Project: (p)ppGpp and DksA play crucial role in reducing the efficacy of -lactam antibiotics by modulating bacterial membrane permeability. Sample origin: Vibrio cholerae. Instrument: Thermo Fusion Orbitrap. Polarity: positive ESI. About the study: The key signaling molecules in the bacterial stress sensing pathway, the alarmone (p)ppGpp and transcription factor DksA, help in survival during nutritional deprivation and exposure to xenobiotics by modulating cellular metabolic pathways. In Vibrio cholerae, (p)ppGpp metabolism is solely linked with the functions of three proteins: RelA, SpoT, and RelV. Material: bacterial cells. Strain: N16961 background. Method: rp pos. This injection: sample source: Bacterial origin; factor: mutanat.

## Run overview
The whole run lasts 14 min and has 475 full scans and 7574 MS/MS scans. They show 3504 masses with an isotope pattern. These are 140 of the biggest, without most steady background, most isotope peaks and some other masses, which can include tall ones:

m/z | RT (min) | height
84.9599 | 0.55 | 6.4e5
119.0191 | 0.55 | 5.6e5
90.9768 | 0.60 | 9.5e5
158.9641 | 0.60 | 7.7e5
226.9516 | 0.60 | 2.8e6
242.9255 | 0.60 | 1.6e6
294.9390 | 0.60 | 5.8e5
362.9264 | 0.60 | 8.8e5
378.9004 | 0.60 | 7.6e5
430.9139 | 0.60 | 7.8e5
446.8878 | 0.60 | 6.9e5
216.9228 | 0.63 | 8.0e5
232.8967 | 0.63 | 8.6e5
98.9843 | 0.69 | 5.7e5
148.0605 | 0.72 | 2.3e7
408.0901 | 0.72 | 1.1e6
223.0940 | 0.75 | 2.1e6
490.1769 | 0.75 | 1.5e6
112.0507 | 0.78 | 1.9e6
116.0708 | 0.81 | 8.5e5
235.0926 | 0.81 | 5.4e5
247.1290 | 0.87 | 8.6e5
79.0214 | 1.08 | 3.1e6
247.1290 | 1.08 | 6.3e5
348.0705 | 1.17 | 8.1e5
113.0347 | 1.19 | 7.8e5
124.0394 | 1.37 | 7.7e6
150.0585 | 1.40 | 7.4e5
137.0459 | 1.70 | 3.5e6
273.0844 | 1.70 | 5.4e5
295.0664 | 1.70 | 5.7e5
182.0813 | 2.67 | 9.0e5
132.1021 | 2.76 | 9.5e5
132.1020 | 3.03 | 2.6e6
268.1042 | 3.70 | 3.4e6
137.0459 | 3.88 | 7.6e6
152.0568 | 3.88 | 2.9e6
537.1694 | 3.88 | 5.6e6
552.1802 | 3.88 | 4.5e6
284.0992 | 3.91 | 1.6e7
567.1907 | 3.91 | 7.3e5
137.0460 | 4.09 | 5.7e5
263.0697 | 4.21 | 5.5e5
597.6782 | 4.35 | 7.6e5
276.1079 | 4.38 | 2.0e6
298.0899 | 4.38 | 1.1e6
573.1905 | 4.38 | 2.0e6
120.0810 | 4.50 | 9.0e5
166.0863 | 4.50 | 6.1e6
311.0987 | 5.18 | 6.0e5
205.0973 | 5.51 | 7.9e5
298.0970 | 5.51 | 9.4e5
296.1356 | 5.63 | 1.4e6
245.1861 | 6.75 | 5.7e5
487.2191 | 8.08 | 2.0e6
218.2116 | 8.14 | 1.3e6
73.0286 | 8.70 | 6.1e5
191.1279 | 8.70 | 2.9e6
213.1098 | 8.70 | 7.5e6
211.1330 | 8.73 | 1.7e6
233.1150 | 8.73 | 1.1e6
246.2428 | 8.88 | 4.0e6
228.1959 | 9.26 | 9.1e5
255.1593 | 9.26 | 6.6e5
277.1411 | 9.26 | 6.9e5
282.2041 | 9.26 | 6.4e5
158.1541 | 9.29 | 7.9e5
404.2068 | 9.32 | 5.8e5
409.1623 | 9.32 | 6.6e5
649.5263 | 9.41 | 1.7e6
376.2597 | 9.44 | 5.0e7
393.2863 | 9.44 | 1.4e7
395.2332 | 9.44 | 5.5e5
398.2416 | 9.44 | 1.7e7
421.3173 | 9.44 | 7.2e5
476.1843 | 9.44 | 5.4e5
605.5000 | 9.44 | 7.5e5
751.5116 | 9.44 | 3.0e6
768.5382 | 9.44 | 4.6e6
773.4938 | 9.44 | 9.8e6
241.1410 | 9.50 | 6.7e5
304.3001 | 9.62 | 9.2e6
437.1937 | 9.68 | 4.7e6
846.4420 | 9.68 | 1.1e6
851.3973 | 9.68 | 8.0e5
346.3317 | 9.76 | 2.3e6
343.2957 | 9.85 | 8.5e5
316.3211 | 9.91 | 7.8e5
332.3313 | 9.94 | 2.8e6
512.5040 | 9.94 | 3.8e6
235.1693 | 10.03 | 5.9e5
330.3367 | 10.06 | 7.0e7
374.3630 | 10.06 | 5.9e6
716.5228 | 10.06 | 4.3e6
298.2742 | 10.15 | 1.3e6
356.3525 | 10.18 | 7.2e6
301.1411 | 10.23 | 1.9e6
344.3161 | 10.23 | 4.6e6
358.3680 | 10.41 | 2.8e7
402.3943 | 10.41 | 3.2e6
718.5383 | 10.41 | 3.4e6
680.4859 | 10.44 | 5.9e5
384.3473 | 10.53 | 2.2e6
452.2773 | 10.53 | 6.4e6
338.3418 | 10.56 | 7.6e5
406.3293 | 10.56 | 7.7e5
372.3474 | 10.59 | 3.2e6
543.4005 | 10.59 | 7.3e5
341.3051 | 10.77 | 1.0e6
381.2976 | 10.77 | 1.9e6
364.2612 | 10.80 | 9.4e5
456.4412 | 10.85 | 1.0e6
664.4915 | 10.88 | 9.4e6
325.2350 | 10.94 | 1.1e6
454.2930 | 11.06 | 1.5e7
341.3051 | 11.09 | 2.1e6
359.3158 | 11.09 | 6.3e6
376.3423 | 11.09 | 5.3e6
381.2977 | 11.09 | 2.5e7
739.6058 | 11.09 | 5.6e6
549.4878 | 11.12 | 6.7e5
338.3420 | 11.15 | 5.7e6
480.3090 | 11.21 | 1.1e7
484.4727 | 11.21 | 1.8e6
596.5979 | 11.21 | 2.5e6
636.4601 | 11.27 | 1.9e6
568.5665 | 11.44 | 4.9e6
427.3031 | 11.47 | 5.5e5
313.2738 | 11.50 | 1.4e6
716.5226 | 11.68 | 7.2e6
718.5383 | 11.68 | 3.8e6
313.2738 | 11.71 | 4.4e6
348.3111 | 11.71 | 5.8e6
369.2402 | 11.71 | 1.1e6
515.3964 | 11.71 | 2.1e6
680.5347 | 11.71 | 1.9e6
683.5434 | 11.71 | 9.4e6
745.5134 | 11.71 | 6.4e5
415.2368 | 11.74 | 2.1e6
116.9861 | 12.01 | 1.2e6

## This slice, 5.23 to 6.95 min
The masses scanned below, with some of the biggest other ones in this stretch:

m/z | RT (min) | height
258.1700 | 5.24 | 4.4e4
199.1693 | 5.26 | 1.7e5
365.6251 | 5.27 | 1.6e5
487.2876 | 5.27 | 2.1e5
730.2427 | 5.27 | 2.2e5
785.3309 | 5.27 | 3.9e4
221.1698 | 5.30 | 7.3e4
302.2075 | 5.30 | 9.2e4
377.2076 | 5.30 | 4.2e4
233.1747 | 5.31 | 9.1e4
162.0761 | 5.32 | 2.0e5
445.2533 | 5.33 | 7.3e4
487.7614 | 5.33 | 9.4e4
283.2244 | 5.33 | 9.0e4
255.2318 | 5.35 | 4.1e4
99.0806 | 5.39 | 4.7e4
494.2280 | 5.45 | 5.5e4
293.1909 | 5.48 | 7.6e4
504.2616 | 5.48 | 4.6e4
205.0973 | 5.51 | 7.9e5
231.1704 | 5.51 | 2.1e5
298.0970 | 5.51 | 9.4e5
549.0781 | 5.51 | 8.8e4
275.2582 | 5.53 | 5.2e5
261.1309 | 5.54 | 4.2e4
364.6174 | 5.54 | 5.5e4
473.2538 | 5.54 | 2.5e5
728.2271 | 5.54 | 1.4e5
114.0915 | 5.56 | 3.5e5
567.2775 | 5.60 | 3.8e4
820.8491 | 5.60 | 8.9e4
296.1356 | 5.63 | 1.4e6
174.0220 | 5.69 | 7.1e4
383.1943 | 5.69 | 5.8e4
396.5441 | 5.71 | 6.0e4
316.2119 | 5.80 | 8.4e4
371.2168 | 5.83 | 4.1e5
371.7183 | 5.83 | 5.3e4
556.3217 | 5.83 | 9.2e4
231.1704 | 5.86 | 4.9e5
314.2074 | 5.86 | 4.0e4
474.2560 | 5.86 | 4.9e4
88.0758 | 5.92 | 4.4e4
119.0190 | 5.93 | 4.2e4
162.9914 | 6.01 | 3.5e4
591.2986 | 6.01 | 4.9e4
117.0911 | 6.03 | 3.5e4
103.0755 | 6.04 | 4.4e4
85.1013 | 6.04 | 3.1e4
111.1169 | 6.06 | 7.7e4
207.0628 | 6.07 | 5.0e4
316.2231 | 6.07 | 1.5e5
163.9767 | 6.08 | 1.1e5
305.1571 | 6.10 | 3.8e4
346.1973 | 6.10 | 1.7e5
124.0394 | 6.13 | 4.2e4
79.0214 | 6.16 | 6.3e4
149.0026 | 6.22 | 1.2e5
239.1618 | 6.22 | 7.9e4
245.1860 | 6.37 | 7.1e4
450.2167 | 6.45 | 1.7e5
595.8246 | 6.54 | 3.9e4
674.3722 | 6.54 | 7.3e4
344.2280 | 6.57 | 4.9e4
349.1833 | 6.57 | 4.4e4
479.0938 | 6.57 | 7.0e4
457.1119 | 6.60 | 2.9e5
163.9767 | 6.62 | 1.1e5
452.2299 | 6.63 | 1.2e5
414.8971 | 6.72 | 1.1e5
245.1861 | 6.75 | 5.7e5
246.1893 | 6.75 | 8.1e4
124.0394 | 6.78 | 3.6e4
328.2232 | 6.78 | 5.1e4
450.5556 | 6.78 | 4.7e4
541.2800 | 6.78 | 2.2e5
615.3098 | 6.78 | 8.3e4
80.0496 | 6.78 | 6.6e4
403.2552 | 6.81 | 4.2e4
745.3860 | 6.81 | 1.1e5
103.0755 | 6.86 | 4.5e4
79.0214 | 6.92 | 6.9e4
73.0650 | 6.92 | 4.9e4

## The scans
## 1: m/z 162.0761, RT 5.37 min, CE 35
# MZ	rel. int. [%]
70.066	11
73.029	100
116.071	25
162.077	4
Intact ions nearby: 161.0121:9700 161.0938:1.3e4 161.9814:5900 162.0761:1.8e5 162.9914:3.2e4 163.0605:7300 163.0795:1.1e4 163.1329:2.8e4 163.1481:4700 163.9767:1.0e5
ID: Ion formula C6H12NO4+; adduct and structure open. (p = 0.99).
Peaks:
- 162.077 C6H12NO4+ precursor
- 116.071 C5H10NO2+ loss of CH2O2
- 73.029 C3H5O2+ loss of C3H7NO2
- 70.066 C4H8N+ loss of C2H4O4

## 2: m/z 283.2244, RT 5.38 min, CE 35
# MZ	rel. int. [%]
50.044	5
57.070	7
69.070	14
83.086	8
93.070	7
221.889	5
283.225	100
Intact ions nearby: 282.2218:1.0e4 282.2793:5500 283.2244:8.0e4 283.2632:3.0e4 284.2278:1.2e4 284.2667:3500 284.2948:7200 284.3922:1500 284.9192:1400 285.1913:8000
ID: Likely formula C15H32O3 ([M+Na]+, ion C15H32NaO3+). (p = 0.90). Likely class: Organooxygen compounds. This ion alone may not settle the call.
Peaks:
- 283.225 C15H32NaO3+ precursor
- 93.070 C7H9+
- 83.086 C6H11+
- 69.070 C5H9+
- 57.070 C4H9+

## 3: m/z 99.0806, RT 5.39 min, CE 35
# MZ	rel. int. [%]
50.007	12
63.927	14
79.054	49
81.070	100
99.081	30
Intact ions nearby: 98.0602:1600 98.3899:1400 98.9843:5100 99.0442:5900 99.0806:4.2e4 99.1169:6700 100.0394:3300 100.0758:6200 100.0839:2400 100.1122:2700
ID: Ion formula C6H11O+; adduct and structure open. (p = 1.00).
Ranked candidates for C6H10O [M+H]+:
- Cyclohexanone, O=C1CCCCC1 (0.07)
- spiro[2.3]hexan-6-ol, OC1CCC12CC2 (0.06)
- none of these (0.87)
Peaks:
- 99.081 C6H11O+ precursor
- 81.070 C6H9+ loss of H2O

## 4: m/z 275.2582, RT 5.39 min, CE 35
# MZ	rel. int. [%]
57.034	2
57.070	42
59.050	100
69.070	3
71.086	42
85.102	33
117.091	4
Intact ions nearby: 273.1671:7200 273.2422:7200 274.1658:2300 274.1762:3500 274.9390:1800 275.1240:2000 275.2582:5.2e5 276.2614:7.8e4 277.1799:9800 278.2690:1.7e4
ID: Likely formula C16H34O3 ([M+H]+, ion C16H35O3+). (p = 0.99).
Ranked candidates for C16H34O3 [M+H]+:
- 1-(1-decoxypropan-2-yloxy)propan-2-ol, CCCCCCCCCCOCC(C)OCC(C)O (0.11)
- CC(C)CCCC(C)CCOCC(C)OCC(C)O (in silico) (0.08)
- none of these (0.81)
Peaks:
- 117.091 C6H13O2+
- 85.102 C6H13+
- 71.086 C5H11+
- 59.050 C3H7O+
- 57.070 C4H9+

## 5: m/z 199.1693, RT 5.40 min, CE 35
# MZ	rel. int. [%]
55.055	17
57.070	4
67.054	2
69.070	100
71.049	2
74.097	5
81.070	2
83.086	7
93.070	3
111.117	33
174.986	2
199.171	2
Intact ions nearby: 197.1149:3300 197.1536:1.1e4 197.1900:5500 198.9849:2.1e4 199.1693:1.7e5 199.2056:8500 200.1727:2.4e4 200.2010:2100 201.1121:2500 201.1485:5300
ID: Ion formula C12H23O2+; adduct and structure open. (p = 1.00).
Peaks:
- 199.171 C12H23O2+ precursor
- 111.117 C8H15+ loss of C4H8O2
- 83.086 C6H11+
- 69.070 C5H9+
- 57.070 C4H9+
- 55.055 C4H7+

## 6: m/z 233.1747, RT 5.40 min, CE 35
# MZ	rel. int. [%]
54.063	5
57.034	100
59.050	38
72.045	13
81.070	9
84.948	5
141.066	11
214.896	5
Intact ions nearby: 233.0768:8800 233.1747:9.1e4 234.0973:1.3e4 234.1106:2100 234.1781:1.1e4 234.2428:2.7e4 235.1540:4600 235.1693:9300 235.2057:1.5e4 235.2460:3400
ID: Ion formula C12H25O4+; adduct and structure open. (p = 0.98).
Ranked candidates:
- C=CCOCC(C)OCC(C)OCC(C)O as [M+H]+ (0.05)
- Tetrapropylene glycol, CC(O)COC(C)COC(C)COC(C)CO as [M+H-H2O]+ (0.05)
- none of these (0.90)
Peaks:
- 81.070 C6H9+
- 59.050 C3H7O+
- 57.034 C3H5O+

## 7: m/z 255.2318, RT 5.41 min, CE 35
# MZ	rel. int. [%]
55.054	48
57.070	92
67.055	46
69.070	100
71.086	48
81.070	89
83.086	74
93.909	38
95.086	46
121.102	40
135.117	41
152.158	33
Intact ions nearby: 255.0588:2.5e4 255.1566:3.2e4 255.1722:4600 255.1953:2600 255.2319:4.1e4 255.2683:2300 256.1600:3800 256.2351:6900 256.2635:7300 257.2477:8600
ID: Ion formula C16H31O2+; adduct and structure open. (p = 1.00).
Peaks:
- 135.117 C10H15+
- 121.102 C9H13+
- 95.086 C7H11+
- 83.086 C6H11+
- 81.070 C6H9+
- 71.086 C5H11+
- 69.070 C5H9+
- 67.055 C5H7+
- 57.070 C4H9+
- 55.054 C4H7+

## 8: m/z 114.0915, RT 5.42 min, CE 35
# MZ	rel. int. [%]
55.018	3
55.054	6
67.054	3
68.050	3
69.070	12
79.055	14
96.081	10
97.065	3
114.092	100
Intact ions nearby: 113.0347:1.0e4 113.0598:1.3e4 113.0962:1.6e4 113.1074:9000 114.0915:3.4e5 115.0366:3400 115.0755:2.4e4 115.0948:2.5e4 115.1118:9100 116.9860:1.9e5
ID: Ion formula C6H12NO+; adduct and structure open. (p = 1.00).
Peaks:
- 114.092 C6H12NO+ precursor
- 97.065 C6H9O+ loss of NH3
- 96.081 C6H10N+ loss of H2O
- 79.055 C6H7+ loss of H2O + NH3
- 69.070 C5H9+ loss of CH3NO
- 68.050 C4H6N+ loss of C2H6O
- 67.054 C5H7+ loss of CH5NO
- 55.054 C4H7+ loss of C2H5NO
- 55.018 C3H3O+ loss of C3H9N

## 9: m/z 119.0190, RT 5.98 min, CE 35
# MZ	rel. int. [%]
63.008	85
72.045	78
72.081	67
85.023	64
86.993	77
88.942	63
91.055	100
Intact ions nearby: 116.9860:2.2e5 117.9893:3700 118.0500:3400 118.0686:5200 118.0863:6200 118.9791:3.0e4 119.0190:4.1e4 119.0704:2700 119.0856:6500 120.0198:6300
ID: Reads as magnesium adduct ion (MgC2H7O4+). This scan alone may not settle the call. (p = 0.73) The spectrum may be mixed.

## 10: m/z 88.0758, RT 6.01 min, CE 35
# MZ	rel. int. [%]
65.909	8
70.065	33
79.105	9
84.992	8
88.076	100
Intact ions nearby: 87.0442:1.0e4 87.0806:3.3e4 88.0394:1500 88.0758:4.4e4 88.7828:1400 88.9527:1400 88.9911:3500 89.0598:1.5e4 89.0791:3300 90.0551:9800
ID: Likely formula C4H9NO ([M+H]+, ion C4H10NO+). (p = 0.77).
Ranked candidates for C4H9NO [M+H]+:
- 2-(1-Aziridinyl)ethanol, OCCN1CC1 (0.14)
- 2-aminobut-3-en-2-ol, C=CC(C)(N)O (0.06)
- 3-aminobut-3-en-2-ol, C=C(N)C(C)O (0.05)
- none of these (0.75)
Peaks:
- 88.076 C4H10NO+ precursor
- 70.065 C4H8N+ loss of H2O

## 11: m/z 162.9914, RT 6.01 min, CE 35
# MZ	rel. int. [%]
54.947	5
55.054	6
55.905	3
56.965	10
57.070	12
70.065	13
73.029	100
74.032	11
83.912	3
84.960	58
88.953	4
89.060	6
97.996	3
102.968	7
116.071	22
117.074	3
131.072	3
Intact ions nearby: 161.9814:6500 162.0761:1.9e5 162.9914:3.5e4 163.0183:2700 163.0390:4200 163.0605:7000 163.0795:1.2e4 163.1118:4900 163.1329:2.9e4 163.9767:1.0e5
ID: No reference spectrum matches. Formula: undetermined. The spectrum may be mixed.

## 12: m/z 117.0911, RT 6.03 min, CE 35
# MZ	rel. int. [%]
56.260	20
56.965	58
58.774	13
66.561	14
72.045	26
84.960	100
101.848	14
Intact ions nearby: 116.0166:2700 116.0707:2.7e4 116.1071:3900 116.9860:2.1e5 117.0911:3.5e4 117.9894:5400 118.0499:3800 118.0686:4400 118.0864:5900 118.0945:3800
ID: Likely formula C6H12O2 ([M+H]+, ion C6H13O2+). Much of the strong signal is not assigned to this ion. The spectrum may be mixed.

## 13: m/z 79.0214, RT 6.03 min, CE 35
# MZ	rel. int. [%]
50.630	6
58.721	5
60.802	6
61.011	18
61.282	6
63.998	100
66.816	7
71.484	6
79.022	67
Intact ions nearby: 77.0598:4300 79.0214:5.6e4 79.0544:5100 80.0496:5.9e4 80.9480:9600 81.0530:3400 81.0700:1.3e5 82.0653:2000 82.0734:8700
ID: C2H6OS, seen as [M+H]+; assigned to Dimethyl sulfoxide, C[S+](C)[O-]. (p = 0.90).
Ranked candidates for C2H6OS [M+H]+:
- Dimethyl sulfoxide, C[S+](C)[O-] (0.90)
- none of these (0.10)
Peaks:
- 79.022 C2H7OS+ precursor
- 61.011 C2H5S+ loss of H2O

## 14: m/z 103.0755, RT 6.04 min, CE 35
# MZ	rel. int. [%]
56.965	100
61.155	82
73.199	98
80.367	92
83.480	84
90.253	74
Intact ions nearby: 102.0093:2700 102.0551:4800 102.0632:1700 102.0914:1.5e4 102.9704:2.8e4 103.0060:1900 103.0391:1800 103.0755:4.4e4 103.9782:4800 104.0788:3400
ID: Tentative composition C5H11O2+. This scan alone may not settle the call. Much of the strong signal is not assigned to this ion.

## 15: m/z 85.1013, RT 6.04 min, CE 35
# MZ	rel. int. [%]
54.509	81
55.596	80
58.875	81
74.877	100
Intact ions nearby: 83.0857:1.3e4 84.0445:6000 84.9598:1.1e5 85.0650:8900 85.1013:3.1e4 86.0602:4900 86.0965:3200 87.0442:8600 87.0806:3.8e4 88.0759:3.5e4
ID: Ion formula C6H13+; adduct and structure open. May be an in-source fragment. Much of the strong signal is not assigned to this ion. The spectrum may be mixed.

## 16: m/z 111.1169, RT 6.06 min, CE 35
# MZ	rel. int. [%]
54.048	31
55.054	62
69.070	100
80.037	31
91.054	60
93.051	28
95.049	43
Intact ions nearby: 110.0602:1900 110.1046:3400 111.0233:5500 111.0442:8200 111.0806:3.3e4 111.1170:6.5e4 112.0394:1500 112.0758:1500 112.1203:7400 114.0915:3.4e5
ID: Ion formula C8H15+; adduct and structure open.

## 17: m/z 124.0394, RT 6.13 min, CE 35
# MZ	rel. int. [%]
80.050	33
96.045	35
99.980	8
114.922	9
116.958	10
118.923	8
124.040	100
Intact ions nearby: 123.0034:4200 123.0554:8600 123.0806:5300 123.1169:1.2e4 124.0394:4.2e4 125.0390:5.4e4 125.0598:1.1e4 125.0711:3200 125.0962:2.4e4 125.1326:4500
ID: Tentatively nicotinic acid, O=C(O)c1cccnc1 (C6H5NO2, [M+H]+). (p = 0.56). Likely class: Pyridines and derivatives.
Ranked candidates for C6H5NO2 [M+H]+:
- nicotinic acid, O=C(O)c1cccnc1 (0.56)
- Isonicotinic acid, O=C(O)c1ccncc1 (0.19)
- none of these (0.25)
Peaks:
- 124.040 C6H6NO2+ precursor
- 96.045 C5H6NO+ loss of CO
- 80.050 C5H6N+ loss of CO2

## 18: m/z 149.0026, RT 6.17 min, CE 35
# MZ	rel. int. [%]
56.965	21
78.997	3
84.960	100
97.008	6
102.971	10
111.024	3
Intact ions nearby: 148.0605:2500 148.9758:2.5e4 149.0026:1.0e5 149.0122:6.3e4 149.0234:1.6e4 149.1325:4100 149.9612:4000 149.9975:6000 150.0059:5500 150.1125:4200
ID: Reads as calcium adduct ion (CaC5H5N2O+). (p = 0.70) The spectrum may be mixed.

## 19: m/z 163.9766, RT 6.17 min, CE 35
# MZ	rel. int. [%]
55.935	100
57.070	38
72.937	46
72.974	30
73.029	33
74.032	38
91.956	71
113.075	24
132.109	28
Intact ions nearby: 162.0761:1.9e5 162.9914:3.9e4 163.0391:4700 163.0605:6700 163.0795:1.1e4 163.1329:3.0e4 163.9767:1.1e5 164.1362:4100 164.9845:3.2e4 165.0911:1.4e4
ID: Likely inorganic or metal-containing ion. (p = 0.80)

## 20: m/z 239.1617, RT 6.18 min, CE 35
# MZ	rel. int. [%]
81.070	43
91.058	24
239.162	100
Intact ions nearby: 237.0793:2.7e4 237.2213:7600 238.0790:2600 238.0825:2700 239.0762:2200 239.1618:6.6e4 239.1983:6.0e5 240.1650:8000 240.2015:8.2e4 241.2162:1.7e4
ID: Likely siloxane background ion. This scan alone may not settle the call. (p = 0.93) The spectrum may be mixed.

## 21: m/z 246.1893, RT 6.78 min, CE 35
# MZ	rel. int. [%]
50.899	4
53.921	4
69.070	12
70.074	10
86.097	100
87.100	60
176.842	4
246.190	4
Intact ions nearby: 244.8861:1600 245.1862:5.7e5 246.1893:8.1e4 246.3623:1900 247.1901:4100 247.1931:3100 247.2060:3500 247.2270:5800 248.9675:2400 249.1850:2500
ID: Likely formula C12H24N2O3 ([M+H]+, ion C12H25N2O3+). (p = 0.89) Likely class: Carboxylic acids and derivatives. The selected precursor is its M+1 isotope peak.

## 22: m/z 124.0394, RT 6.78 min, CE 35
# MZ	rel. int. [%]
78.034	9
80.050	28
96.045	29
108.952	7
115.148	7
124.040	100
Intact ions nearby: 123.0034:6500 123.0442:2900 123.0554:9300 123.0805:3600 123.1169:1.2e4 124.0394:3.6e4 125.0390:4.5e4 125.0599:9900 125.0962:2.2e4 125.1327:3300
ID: Tentatively nicotinic acid, O=C(O)c1cccnc1 (C6H5NO2, [M+H]+). (p = 0.55). Likely class: Pyridines and derivatives.
Ranked candidates for C6H5NO2 [M+H]+:
- nicotinic acid, O=C(O)c1cccnc1 (0.55)
- Isonicotinic acid, O=C(O)c1ccncc1 (0.15)
- none of these (0.30)
Peaks:
- 124.040 C6H6NO2+ precursor
- 96.045 C5H6NO+ loss of CO
- 80.050 C5H6N+ loss of CO2
- 78.034 C5H4N+ loss of CH2O2

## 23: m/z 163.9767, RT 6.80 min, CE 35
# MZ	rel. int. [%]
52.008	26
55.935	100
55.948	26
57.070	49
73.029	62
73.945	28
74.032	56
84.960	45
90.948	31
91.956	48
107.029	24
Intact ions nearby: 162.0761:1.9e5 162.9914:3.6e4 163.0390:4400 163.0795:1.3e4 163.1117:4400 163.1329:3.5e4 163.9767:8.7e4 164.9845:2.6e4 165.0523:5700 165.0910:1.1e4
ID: Likely inorganic or metal-containing ion. (p = 0.80)

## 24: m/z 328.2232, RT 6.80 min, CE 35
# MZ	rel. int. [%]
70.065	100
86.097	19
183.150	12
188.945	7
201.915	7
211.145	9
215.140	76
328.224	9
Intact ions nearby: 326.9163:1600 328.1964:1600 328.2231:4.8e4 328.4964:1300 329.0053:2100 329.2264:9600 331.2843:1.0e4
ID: Likely formula C16H29N3O4 ([M+H]+, ion C16H30N3O4+). (p = 0.97).
Ranked candidates for C16H29N3O4 [M+H]+:
- Ile-Pro-Val, CCC(C)C(N)C(=O)N1CCCC1C(=O)NC(C(=O)O)C(C)C (0.28)
- Leu-Pro-Val, CC(C)CC(N)C(=O)N1CCCC1C(=O)NC(C(=O)O)C(C)C (0.10)
- CCC(C)C(NC(=O)C1CCCN1C(=O)C(N)C(C)C)C(=O)O (0.03)
- none of these (0.59)
Peaks:
- 328.224 C16H30N3O4+ precursor
- 215.140 C10H19N2O3+
- 211.145 C11H19N2O2+
- 183.150 C10H19N2O+
- 86.097 C5H12N+
- 70.065 C4H8N+

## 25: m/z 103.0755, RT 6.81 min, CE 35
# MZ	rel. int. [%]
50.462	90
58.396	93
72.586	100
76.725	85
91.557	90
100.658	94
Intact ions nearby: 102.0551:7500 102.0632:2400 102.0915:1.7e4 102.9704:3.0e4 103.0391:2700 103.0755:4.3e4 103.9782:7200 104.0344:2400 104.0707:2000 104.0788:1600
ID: Tentative composition C5H11O2+. This scan alone may not settle the call. Much of the strong signal is not assigned to this ion.

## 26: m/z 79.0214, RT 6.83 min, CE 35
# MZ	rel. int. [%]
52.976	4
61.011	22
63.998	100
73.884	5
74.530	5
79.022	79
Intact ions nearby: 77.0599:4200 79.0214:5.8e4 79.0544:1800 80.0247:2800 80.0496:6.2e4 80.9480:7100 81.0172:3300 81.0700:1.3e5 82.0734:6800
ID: Ion formula C2H7OS+; adduct and structure open. (p = 1.00).
Ranked candidates for C2H6OS [M+H]+:
- Dimethyl sulfoxide, C[S+](C)[O-] (0.10)
- 2-Mercaptoethanol, OCCS (0.03)
- none of these (0.87)
Peaks:
- 79.022 C2H7OS+ precursor
- 61.011 C2H5S+ loss of H2O

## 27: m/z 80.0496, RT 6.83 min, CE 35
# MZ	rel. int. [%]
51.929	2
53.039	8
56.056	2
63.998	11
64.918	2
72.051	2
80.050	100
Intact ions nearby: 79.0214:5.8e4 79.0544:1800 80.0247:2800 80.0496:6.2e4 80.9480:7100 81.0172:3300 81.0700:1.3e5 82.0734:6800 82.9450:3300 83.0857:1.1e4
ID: Tentative composition C5H6N+. This scan alone may not settle the call.

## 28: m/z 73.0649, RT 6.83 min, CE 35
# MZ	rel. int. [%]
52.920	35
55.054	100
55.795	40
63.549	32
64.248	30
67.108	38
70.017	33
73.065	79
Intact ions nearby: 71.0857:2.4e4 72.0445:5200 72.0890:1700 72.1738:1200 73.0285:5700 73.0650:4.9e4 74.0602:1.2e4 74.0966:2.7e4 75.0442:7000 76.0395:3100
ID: Ion formula C4H9O+; adduct and structure open.

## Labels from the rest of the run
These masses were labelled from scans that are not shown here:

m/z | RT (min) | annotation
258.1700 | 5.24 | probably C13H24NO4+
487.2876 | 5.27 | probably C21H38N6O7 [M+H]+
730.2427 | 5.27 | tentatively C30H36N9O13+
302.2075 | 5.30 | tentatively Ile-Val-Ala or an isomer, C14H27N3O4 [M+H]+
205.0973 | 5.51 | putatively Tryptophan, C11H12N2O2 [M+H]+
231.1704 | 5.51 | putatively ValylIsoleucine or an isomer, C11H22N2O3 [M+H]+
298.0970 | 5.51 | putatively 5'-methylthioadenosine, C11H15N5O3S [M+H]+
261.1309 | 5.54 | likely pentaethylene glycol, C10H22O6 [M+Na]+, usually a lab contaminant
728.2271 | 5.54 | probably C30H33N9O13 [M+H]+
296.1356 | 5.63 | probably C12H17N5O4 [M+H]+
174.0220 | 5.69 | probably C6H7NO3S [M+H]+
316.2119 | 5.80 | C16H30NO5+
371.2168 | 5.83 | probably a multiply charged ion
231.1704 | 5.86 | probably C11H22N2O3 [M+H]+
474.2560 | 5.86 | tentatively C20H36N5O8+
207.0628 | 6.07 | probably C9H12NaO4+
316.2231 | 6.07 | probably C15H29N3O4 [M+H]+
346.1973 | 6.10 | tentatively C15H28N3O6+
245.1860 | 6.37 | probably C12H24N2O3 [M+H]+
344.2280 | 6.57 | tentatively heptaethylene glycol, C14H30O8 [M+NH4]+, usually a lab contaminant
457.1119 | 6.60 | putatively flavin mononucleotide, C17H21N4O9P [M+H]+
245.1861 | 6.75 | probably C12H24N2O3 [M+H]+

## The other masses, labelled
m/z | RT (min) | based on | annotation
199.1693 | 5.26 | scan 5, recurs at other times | C12H23O2+ (perhaps background, or a peak's tail)
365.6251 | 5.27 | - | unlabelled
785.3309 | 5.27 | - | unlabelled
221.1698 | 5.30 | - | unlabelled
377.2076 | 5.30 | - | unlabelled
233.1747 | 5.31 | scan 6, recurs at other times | C12H25O4+ (perhaps background, or a peak's tail)
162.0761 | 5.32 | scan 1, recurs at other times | C6H12NO4+ (perhaps background, or a peak's tail)
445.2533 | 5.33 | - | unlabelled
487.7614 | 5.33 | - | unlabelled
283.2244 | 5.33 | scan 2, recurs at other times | probably C15H32O3 [M+Na]+ (perhaps background, or a peak's tail)
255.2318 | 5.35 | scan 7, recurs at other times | C16H31O2+ (perhaps background, or a peak's tail)
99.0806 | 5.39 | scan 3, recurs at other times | C6H11O+ (perhaps background, or a peak's tail)
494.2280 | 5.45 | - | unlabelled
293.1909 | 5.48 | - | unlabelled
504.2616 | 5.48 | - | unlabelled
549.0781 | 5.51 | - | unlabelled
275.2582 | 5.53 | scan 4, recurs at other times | probably C16H34O3 [M+H]+ (perhaps background, or a peak's tail)
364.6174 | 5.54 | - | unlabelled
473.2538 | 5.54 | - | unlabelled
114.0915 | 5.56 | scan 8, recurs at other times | C6H12NO+ (perhaps background, or a peak's tail)
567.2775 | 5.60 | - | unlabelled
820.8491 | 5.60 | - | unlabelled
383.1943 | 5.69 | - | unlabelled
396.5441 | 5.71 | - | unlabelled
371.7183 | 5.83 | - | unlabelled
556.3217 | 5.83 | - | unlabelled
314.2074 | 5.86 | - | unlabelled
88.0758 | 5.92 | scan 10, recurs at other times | probably C4H9NO [M+H]+ (perhaps background, or a peak's tail)
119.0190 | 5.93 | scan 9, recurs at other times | probably a magnesium adduct ion (perhaps background, or a peak's tail)
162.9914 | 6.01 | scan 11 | unlabelled
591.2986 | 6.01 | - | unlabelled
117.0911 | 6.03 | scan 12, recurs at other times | probably C6H12O2 [M+H]+ (the spectrum may be mixed) (perhaps background, or a peak's tail)
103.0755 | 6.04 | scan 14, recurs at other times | tentatively C5H11O2+ (the spectrum may be mixed) (perhaps background, or a peak's tail)
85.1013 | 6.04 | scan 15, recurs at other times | probably C6H13+ (the spectrum may be mixed) (perhaps background, or a peak's tail)
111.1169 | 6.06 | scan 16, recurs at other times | probably C8H15+ (perhaps background, or a peak's tail)
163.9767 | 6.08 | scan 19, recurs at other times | probably an inorganic or metal-containing ion (perhaps background, or a peak's tail)
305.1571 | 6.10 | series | likely an ethoxylated polymer, in a series with steps of C2H4O
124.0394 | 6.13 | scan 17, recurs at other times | tentatively nicotinic acid, C6H5NO2 [M+H]+ (perhaps background, or a peak's tail)
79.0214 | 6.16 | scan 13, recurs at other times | Dimethyl sulfoxide, C2H6OS [M+H]+, usually a lab contaminant (perhaps background, or a peak's tail)
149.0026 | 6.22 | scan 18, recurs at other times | probably a calcium adduct ion (perhaps background, or a peak's tail)
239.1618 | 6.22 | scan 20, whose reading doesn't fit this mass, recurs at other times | unlabelled (perhaps background, or a peak's tail)
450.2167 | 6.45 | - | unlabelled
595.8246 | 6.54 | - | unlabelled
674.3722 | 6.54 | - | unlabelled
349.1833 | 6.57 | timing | probably [M+Na]+ of the molecule that gives 344.2280 (tentatively heptaethylene glycol), usually a lab contaminant
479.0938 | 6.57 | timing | probably [M+Na]+ of the molecule that gives 457.1119 (putatively flavin mononucleotide)
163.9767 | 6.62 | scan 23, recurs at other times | probably an inorganic or metal-containing ion (perhaps background, or a peak's tail)
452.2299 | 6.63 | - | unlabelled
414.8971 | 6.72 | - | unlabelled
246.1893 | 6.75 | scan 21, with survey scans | probably an isotope peak of 245.1861
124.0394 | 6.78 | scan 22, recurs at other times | tentatively nicotinic acid, C6H5NO2 [M+H]+ (perhaps background, or a peak's tail)
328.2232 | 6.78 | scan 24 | probably C16H29N3O4 [M+H]+
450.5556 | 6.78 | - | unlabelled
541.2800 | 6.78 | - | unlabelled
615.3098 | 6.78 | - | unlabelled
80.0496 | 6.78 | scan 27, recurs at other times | tentatively C5H6N+ (perhaps background, or a peak's tail)
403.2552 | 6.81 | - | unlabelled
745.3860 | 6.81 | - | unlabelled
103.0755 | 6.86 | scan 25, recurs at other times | tentatively C5H11O2+ (the spectrum may be mixed) (perhaps background, or a peak's tail)
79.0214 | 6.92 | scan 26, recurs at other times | C2H7OS+ (perhaps background, or a peak's tail)
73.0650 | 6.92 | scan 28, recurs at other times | probably C4H9O+ (perhaps background, or a peak's tail)

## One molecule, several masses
- At 6.57 min, 2 masses probably come from one molecule, tentatively heptaethylene glycol (C14H30O8), usually a lab contaminant: 344.2280 [M+NH4]+ and 349.1833 [M+Na]+.
- At 6.60 min, 2 masses probably come from one molecule, putatively flavin mononucleotide (C17H21N4O9P): 457.1119 [M+H]+ and 479.0938 [M+Na]+.